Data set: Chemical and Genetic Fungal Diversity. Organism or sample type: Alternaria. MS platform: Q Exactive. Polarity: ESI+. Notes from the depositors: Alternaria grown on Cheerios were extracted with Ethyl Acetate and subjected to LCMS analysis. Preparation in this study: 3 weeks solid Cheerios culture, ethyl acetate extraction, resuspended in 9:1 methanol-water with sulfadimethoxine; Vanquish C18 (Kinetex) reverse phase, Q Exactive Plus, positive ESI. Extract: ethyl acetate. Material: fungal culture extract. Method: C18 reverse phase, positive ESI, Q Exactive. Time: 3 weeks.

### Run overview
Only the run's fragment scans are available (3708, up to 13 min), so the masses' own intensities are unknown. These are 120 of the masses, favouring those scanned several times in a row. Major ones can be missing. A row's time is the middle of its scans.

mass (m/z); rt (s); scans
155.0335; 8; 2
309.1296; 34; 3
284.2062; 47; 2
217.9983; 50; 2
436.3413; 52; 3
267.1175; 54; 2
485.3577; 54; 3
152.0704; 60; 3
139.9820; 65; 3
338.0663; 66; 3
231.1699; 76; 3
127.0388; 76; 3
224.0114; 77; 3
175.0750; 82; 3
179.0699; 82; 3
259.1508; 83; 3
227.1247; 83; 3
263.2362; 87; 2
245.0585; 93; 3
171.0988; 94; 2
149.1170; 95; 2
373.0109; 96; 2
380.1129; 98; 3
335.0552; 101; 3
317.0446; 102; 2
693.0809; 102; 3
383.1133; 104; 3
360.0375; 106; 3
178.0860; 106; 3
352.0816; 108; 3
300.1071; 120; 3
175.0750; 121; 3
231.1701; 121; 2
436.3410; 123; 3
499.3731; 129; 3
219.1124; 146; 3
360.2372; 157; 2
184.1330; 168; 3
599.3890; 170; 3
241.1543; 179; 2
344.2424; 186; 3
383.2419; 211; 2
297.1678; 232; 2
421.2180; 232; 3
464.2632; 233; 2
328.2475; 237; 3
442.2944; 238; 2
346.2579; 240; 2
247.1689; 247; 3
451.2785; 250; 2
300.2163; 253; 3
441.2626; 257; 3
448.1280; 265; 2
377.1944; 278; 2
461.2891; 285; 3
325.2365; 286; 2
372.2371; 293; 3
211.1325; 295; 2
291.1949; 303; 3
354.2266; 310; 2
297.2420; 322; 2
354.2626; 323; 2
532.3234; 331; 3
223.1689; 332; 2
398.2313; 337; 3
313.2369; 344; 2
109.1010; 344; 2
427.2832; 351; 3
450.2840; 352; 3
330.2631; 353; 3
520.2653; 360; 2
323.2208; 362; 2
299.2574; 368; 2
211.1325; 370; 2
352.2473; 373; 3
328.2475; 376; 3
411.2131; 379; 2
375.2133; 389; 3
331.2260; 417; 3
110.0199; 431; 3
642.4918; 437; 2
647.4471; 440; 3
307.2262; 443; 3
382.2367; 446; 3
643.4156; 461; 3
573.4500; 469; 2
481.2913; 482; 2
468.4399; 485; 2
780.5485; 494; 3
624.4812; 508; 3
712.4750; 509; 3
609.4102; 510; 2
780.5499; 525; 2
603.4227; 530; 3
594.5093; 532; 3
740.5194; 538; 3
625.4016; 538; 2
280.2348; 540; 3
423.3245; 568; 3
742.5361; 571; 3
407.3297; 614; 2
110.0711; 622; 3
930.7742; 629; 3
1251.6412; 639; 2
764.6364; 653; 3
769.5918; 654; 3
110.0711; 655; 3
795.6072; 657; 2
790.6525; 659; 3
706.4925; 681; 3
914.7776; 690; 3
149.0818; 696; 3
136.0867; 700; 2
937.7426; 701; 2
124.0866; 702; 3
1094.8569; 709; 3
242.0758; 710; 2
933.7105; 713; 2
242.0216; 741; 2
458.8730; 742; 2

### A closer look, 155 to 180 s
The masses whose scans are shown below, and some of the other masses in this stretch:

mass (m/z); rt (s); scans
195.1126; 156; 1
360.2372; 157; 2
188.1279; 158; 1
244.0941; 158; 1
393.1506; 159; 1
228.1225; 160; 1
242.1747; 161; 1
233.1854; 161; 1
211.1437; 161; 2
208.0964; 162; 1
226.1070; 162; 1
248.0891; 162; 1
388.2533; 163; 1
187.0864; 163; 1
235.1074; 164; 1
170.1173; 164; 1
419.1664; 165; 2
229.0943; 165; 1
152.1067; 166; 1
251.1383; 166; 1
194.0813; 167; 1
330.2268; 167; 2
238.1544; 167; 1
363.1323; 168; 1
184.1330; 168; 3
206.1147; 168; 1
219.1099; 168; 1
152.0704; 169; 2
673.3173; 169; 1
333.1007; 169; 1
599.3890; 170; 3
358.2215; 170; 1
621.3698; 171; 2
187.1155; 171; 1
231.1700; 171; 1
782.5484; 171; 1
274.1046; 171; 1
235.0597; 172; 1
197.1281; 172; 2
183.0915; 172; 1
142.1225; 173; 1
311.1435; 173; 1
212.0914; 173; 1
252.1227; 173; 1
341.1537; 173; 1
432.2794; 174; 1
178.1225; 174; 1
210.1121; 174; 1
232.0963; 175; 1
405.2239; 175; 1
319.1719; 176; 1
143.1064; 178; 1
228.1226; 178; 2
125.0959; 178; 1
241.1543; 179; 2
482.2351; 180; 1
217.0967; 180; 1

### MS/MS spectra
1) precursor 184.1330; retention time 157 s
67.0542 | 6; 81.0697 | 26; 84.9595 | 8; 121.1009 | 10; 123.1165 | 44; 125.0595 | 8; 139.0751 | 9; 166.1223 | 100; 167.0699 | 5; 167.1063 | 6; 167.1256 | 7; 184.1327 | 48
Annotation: The ion is C10H18NO2+. (p = 1.00).
Peaks: 67.0542 = C5H7+ | 81.0697 = C6H9+ | 123.1165 = C9H15+ (CH3NO2 lost) | 125.0595 = C7H9O2+ (C3H9N lost) | 139.0751 = C8H11O2+ (C2H7N lost) | 166.1223 = C10H16NO+ (H2O lost) | 167.1063 = C10H15O2+ (NH3 lost) | 184.1327 = precursor

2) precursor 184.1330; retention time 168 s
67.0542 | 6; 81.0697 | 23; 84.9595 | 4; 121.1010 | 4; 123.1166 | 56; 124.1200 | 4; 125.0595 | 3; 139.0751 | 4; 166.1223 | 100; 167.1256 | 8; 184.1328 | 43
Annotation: The ion is C10H18NO2+. (p = 1.00).
Peaks: 67.0542 = C5H7+ | 81.0697 = C6H9+ | 123.1166 = C9H15+ (CH3NO2 lost) | 139.0751 = C8H11O2+ (C2H7N lost) | 166.1223 = C10H16NO+ (H2O lost) | 184.1328 = precursor

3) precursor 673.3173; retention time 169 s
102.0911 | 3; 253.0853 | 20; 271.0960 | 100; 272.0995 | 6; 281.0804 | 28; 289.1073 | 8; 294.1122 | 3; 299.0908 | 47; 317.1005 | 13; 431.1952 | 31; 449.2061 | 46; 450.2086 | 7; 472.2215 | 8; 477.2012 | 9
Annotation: Unknown.

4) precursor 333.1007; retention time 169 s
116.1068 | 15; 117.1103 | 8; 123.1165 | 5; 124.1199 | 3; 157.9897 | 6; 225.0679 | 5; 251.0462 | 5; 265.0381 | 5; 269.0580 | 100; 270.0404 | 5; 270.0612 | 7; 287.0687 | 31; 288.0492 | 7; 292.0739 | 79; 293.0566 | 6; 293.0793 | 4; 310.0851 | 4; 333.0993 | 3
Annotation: Small ions: 123.1165 C9H15+, 116.1068 C6H14NO+.

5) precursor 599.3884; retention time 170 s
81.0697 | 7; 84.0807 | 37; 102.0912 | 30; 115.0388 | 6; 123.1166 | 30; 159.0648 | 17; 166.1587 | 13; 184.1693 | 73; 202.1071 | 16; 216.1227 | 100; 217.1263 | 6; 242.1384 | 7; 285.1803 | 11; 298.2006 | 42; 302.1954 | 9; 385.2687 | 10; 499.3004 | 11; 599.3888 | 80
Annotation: Tentative composition C31H55N2O9+. (p = 0.67).
Peaks: 81.0697 = C6H9+ | 84.0807 = C5H10N+ | 102.0912 = C5H12NO+ | 115.0388 = C5H7O3+ | 123.1166 = C9H15+ | 159.0648 = C7H11O4+ | 166.1587 = C11H20N+ | 184.1693 = C11H22NO+ | 202.1071 = C9H16NO4+ | 216.1227 = C10H18NO4+ | 242.1384 = C12H20NO4+ | 285.1803 = C14H25N2O4+ | 298.2006 = C16H28NO4+ | 302.1954 = C15H28NO5+ | 385.2687 = C20H37N2O5+ | 499.3004 = C25H43N2O8+ | 599.3888 = precursor

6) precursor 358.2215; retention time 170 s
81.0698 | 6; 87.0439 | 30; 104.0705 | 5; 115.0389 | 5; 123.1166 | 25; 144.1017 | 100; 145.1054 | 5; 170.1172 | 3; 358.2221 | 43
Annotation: Ion C18H32NO6+, likely [M+H]+ of C18H31NO6; structure open. (p = 0.71).
Peaks: 81.0698 = C6H9+ | 87.0439 = C4H7O2+ | 104.0705 = C4H10NO2+ | 115.0389 = C5H7O3+ | 123.1166 = C9H15+ | 144.1017 = C7H14NO2+ | 358.2221 = precursor

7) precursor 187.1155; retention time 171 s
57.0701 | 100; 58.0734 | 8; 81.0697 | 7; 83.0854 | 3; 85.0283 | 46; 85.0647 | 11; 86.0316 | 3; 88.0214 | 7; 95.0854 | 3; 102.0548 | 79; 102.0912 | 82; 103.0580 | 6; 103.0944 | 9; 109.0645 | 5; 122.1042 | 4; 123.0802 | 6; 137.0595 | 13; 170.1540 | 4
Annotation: Ion C9H16NO3+, likely [M+H]+ of C9H15NO3; structure open. The selected precursor is its M+1 isotope peak. (p = 0.77)

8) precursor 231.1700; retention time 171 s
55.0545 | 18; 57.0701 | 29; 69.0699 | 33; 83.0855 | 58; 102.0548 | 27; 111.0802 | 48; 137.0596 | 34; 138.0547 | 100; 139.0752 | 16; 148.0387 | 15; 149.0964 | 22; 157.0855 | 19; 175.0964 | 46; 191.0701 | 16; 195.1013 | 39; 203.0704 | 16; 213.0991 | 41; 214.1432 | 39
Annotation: Tentative composition C11H23N2O3+. (p = 0.57).
Peaks: 55.0545 = C4H7+ | 57.0701 = C4H9+ | 69.0699 = C5H9+ | 83.0855 = C6H11+ | 102.0548 = C4H8NO2+ | 111.0802 = C7H11O+ | 139.0752 = C8H11O2+ | 149.0964 = C10H13O+ | 157.0855 = C8H13O3+ (C3H10N2 lost) | 214.1432 = C11H20NO3+ (NH3 lost)

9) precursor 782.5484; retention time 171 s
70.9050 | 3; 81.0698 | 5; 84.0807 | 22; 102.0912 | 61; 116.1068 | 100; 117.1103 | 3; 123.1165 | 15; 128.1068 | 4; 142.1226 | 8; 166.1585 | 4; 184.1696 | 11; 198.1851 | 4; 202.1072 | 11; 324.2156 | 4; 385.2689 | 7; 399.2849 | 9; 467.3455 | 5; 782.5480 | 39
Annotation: Small ions: 142.1226 C8H16NO+, 123.1165 C9H15+, 116.1068 C6H14NO+, 102.0912 C5H12NO+, 84.0807 C5H10N+, 81.0698 C6H9+. Often a marker: 84.0807 (lysine or pipecolate immonium); isomers are possible.

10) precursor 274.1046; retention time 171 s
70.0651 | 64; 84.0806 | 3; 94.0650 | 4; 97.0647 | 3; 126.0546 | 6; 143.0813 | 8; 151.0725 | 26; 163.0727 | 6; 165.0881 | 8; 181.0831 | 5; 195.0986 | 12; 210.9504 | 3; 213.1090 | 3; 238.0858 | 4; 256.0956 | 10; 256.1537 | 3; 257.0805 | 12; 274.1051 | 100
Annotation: Tentative composition C13H17NNaO4+. (p = 0.68).
Peaks: 70.0651 = C4H8N+ | 84.0806 = C5H10N+ | 94.0650 = C6H8N+ | 97.0647 = C6H9O+ | 126.0546 = C6H8NO2+ | 151.0725 = C7H12NaO2+ | 163.0727 = C8H12NaO2+ | 165.0881 = C8H14NaO2+ | 181.0831 = C8H14NaO3+ (C5H3NO lost) | 274.1051 = precursor
Chance of each structure for C13H17NO4 [M+Na]+: CCOC(=O)C(Cc1ccc(O)cc1)NC(C)=O, p=0.26 | not listed, p=0.74

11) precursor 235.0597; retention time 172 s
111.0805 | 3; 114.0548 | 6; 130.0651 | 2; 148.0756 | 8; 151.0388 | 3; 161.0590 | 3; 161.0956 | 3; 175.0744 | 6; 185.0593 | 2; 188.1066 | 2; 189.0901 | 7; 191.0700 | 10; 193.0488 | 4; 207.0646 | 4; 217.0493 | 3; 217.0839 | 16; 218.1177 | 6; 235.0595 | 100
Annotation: Ion C12H11O5+, likely [M+H]+ of C12H10O5; structure open.

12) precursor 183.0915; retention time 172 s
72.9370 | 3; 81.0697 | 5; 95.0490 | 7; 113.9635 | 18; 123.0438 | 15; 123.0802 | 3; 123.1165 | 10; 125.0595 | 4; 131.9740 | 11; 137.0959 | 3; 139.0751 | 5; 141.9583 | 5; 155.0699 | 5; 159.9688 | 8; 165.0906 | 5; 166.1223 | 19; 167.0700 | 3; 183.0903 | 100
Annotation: Small ions: 123.1165 C9H15+, 81.0697 C6H9+.

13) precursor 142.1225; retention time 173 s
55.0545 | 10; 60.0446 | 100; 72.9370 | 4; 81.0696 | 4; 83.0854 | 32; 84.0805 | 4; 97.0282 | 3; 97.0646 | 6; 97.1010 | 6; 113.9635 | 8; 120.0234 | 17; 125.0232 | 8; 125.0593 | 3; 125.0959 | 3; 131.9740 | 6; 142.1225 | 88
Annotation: Ion C8H16NO+, likely [M+H]+ of C8H15NO; structure open. (p = 0.92).
Peaks: 55.0545 = C4H7+ (C4H9NO lost) | 60.0446 = C2H6NO+ (C6H10 lost) | 83.0854 = C6H11+ (C2H5NO lost) | 97.0646 = C6H9O+ (C2H7N lost) | 97.1010 = C7H13+ (CH3NO lost) | 142.1225 = precursor
Chance of each structure for C8H15NO [M+H]+: N-Cyclohexylacetamide, CC(=O)NC1CCCCC1, p=0.47 | not listed, p=0.53

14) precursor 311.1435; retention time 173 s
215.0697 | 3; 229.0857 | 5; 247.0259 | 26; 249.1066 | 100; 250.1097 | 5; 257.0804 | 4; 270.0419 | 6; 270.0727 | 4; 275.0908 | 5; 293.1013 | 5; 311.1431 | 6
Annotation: Ion C10H20N6NaO4+, likely [M+Na]+ of C10H20N6O4; structure open. (p = 0.87). Likely class: Organooxygen compounds. Another ion of the same compound would help confirm this.
Peaks: 249.1066 = C8H14N6NaO2+ (C2H6O2 lost) | 311.1431 = precursor

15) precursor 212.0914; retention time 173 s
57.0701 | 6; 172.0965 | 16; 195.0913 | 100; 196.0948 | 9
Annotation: The ion is C10H14NO4+. A better scan would help confirm this. Some main peaks are unassigned, so the spectrum may be mixed.

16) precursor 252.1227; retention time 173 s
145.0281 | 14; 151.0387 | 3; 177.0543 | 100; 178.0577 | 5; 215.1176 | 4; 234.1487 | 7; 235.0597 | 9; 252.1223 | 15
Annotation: The ion is C13H18NO4+. (p = 0.97). Likely class: Cinnamic acids and derivatives.
Peaks: 177.0543 = C10H9O3+ (C3H9NO lost) | 252.1223 = precursor

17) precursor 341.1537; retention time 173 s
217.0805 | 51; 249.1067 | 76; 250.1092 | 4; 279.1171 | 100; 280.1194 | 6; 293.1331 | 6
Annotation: Ion C11H22N6NaO5+, likely [M+Na]+ of C11H22N6O5; structure open. (p = 0.77).
Peaks: 217.0805 = C6H11N5O4+• | 249.1067 = C8H14N6NaO2+ (C3H8O3 lost) | 279.1171 = C9H16N6NaO3+ (C2H6O2 lost) | 293.1331 = C10H18N6NaO3+ (CH4O2 lost)
Chance of each structure for C11H22N6O5 [M+Na]+: COCNc1nc(N(CO)COC)nc(N(CO)COC)n1, p=0.20 | COCN(CO)c1nc(NCO)nc(N(COC)COC)n1, p=0.17 | not listed, p=0.63

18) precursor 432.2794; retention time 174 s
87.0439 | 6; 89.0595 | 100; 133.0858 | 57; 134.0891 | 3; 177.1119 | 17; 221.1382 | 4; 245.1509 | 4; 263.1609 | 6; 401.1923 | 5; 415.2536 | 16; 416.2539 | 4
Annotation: [M+NH4]+ of C18H38O10, probably Nonaethylene glycol, OCCOCCOCCOCCOCCOCCOCCOCCOCCO. (p = 0.87). Likely class: Organooxygen compounds.
Peaks: 87.0439 = C4H7O2+ | 89.0595 = C4H9O2+ from *CCOCCO | 177.1119 = C8H17O4+ from *CCOCCOCCOCCO | 415.2536 = C18H39O10+ (NH3 lost)
Chance of each structure for C18H38O10 [M+NH4]+: Nonaethylene glycol, OCCOCCOCCOCCOCCOCCOCCOCCOCCO, p=0.87 | not listed, p=0.13

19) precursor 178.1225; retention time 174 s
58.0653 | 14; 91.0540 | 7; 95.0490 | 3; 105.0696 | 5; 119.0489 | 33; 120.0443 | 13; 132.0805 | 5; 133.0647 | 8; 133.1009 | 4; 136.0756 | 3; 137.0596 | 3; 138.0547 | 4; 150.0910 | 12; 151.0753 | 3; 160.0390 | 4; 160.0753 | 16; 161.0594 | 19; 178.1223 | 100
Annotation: The ion is C11H16NO+. (p = 0.96).
Peaks: 58.0653 = C3H8N+ | 91.0540 = C7H7+ (C4H9NO lost) | 95.0490 = C6H7O+ (C5H9N lost) | 105.0696 = C8H9+ (C3H7NO lost) | 119.0489 = C8H7O+ (C3H9N lost) | 120.0443 = C7H6NO+ (C4H10 lost) | 132.0805 = C9H10N+ (C2H6O lost) | 133.0647 = C9H9O+ (C2H7N lost) | 136.0756 = C8H10NO+ (C3H6 lost) | 150.0910 = C9H12NO+ (C2H4 lost) | 178.1223 = precursor
Chance of each structure for C11H16NO [M]+: (2-formylphenyl)methyl-trimethylazanium, C[N+](C)(C)Cc1ccccc1C=O, p=0.25 | trimethyl(phenacyl)azanium, C[N+](C)(C)CC(=O)c1ccccc1, p=0.04 | (3-formylphenyl)methyl-trimethylazanium, C[N+](C)(C)Cc1cccc(C=O)c1, p=0.03 | not listed, p=0.68

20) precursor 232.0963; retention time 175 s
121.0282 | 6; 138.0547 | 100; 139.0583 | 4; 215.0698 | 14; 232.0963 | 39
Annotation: The ion is C13H14NO3+. (p = 0.99).
Peaks: 121.0282 = C7H5O2+ | 138.0547 = C7H8NO2+ (C6H6O lost) | 215.0698 = C13H11O3+ (NH3 lost) | 232.0963 = precursor

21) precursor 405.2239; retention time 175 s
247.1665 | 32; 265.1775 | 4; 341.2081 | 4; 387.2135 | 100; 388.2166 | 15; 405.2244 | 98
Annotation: Ion C21H34NaO6+, likely [M+Na]+ of C21H34O6; structure open. (p = 0.95). Likely class: Prenol lipids.
Peaks: 247.1665 = C14H24NaO2+ | 341.2081 = C20H30NaO3+ (CH2O2 + H2O lost) | 387.2135 = C21H32NaO5+ (H2O lost) | 405.2244 = precursor

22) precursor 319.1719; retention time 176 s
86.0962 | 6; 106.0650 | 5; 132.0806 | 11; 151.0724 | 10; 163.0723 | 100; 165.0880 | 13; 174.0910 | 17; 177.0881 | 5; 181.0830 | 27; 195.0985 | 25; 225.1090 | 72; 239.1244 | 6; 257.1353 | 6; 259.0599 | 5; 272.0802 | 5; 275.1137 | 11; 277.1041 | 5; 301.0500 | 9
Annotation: Appears at about the same time as scan 17, and together they fit one molecule, C11H22N6O5, as [M+Na]+ there and [M+H]+ here. Tentatively COCN(CO)c1nc(NCO)nc(N(COC)COC)n1 or a related isomer (C11H22N6O5, [M+H]+). (p = 0.52).
Peaks: 86.0962 = C5H12N+ | 106.0650 = C7H8N+ | 163.0723 = C6H7N6+ | 165.0880 = C6H9N6+ | 225.1090 = C8H13N6O2+ | 239.1244 = C9H15N6O2+ | 257.1353 = C9H17N6O3+ (C2H6O2 lost)
Chance of each structure for C11H22N6O5 [M+H]+: COCN(CO)c1nc(NCO)nc(N(COC)COC)n1, p=0.30 | COCNc1nc(N(CO)COC)nc(N(CO)COC)n1, p=0.24 | not listed, p=0.46

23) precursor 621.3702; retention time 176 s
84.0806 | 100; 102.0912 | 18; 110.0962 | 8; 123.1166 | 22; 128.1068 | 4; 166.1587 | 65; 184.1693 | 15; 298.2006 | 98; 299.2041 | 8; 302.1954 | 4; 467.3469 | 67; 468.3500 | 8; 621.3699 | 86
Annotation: Small ions: 166.1587 C11H20N+, 123.1166 C9H15+, 110.0962 C7H12N+, 102.0912 C5H12NO+, 84.0806 C5H10N+. Often a marker: 84.0806 (lysine or pipecolate immonium); isomers are possible.

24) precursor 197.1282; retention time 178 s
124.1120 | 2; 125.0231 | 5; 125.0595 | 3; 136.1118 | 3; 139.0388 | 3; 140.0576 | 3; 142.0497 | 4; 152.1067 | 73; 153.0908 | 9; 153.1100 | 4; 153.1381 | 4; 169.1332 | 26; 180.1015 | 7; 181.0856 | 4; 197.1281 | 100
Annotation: The ion is C10H17N2O2+. (p = 1.00).
Peaks: 152.1067 = C9H14NO+ (CH3NO lost) | 153.0908 = C9H13O2+ (CH4N2 lost) | 153.1381 = C9H17N2+ (CO2 lost) | 169.1332 = C9H17N2O+ (CO lost) | 180.1015 = C10H14NO2+ (NH3 lost) | 197.1281 = precursor

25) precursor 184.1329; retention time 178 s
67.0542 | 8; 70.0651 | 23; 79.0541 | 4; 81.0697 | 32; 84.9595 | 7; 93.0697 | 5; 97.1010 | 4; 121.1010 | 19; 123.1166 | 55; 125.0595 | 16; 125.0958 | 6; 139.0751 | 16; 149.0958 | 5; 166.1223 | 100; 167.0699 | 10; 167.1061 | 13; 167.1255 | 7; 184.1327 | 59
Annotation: The ion is C10H18NO2+. (p = 1.00).
Peaks: 67.0542 = C5H7+ | 70.0651 = C4H8N+ | 79.0541 = C6H7+ | 81.0697 = C6H9+ | 93.0697 = C7H9+ (C3H9NO2 lost) | 97.1010 = C7H13+ (C3H5NO2 lost) | 123.1166 = C9H15+ (CH3NO2 lost) | 125.0595 = C7H9O2+ (C3H9N lost) | 125.0958 = C8H13O+ (C2H5NO lost) | 139.0751 = C8H11O2+ (C2H7N lost) | 149.0958 = C10H13O+ (H2O + NH3 lost) | 166.1223 = C10H16NO+ (H2O lost) | 167.1061 = C10H15O2+ (NH3 lost) | 184.1327 = precursor

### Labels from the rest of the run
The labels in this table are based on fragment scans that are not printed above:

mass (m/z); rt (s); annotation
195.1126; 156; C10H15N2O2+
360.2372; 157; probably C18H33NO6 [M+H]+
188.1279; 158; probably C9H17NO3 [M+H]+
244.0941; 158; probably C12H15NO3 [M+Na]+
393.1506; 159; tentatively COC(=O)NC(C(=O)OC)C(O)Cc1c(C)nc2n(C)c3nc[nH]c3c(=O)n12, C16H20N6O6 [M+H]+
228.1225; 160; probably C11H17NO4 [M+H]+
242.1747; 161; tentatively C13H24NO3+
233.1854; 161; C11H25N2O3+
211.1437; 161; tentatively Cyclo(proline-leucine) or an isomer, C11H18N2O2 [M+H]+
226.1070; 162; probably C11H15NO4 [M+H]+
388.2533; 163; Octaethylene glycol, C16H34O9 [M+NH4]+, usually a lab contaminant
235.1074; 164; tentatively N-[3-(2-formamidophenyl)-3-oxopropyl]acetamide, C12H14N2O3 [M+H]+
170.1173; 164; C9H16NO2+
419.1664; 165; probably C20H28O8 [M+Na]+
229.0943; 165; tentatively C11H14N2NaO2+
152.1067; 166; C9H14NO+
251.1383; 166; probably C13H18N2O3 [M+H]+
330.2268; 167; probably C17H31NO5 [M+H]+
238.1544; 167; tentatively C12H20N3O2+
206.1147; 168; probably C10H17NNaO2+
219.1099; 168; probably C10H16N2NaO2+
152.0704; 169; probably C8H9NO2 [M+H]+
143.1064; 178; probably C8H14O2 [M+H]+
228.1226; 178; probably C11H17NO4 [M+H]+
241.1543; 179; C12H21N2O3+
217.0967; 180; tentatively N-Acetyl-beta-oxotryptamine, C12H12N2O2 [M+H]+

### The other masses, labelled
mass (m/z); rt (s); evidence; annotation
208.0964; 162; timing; probably [M+H-H2O]+ of the molecule that gives 226.1070 (C11H15NO4)
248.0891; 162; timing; probably [M+Na]+ of the molecule that gives 226.1070 (C11H15NO4)
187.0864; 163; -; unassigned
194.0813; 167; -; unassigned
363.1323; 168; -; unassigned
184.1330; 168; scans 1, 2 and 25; C10H18NO2+
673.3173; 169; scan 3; unassigned
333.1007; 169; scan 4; unassigned
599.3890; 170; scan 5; tentatively C31H55N2O9+
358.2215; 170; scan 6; probably C18H31NO6 [M+H]+
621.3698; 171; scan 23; unassigned
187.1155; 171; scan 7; perhaps an isotope peak of C9H16NO3+
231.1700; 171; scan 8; tentatively C11H23N2O3+
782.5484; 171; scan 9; unassigned
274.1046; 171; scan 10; tentatively C13H17NNaO4+
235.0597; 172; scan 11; probably C12H10O5 [M+H]+
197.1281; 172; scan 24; C10H17N2O2+
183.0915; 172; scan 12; unassigned
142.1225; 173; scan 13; probably C8H15NO [M+H]+
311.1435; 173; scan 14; probably C10H20N6O4 [M+Na]+
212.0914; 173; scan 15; probably C10H14NO4+ (the spectrum may be mixed)
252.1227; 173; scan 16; C13H18NO4+
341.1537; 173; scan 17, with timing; probably [M+Na]+ of the molecule that gives 319.1719 (tentatively COCN(CO)c1nc(NCO)nc(N(COC)COC)n1 or an isomer), usually a lab contaminant
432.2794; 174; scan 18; likely Nonaethylene glycol, C18H38O10 [M+NH4]+, usually a lab contaminant
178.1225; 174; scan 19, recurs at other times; C11H16NO+ (perhaps background, or a peak's tail)
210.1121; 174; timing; probably [M+H-H2O]+ of the molecule that gives 228.1226 (C11H17NO4)
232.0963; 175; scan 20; C13H14NO3+
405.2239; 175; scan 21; probably C21H34O6 [M+Na]+
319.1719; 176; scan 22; tentatively COCN(CO)c1nc(NCO)nc(N(COC)COC)n1 or an isomer, C11H22N6O5 [M+H]+, usually a lab contaminant
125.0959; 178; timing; probably [M+H-H2O]+ of the molecule that gives 143.1064 (C8H14O2)
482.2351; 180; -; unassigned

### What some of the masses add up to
- At 162 s, 3 masses probably come from one molecule, C11H15NO4: 226.1070 [M+H]+, 248.0891 [M+Na]+ and 208.0964 [M+H-H2O]+.
- At 176 s, 2 masses probably come from one molecule, tentatively COCN(CO)c1nc(NCO)nc(N(COC)COC)n1 or an isomer (C11H22N6O5), usually a lab contaminant: 319.1719 [M+H]+ and 341.1537 [M+Na]+.
- At 178 s, 2 masses probably come from one molecule, C8H14O2: 143.1064 [M+H]+ and 125.0959 [M+H-H2O]+.
- At 178 s, 2 masses probably come from one molecule, C11H17NO4: 228.1226 [M+H]+ and 210.1121 [M+H-H2O]+.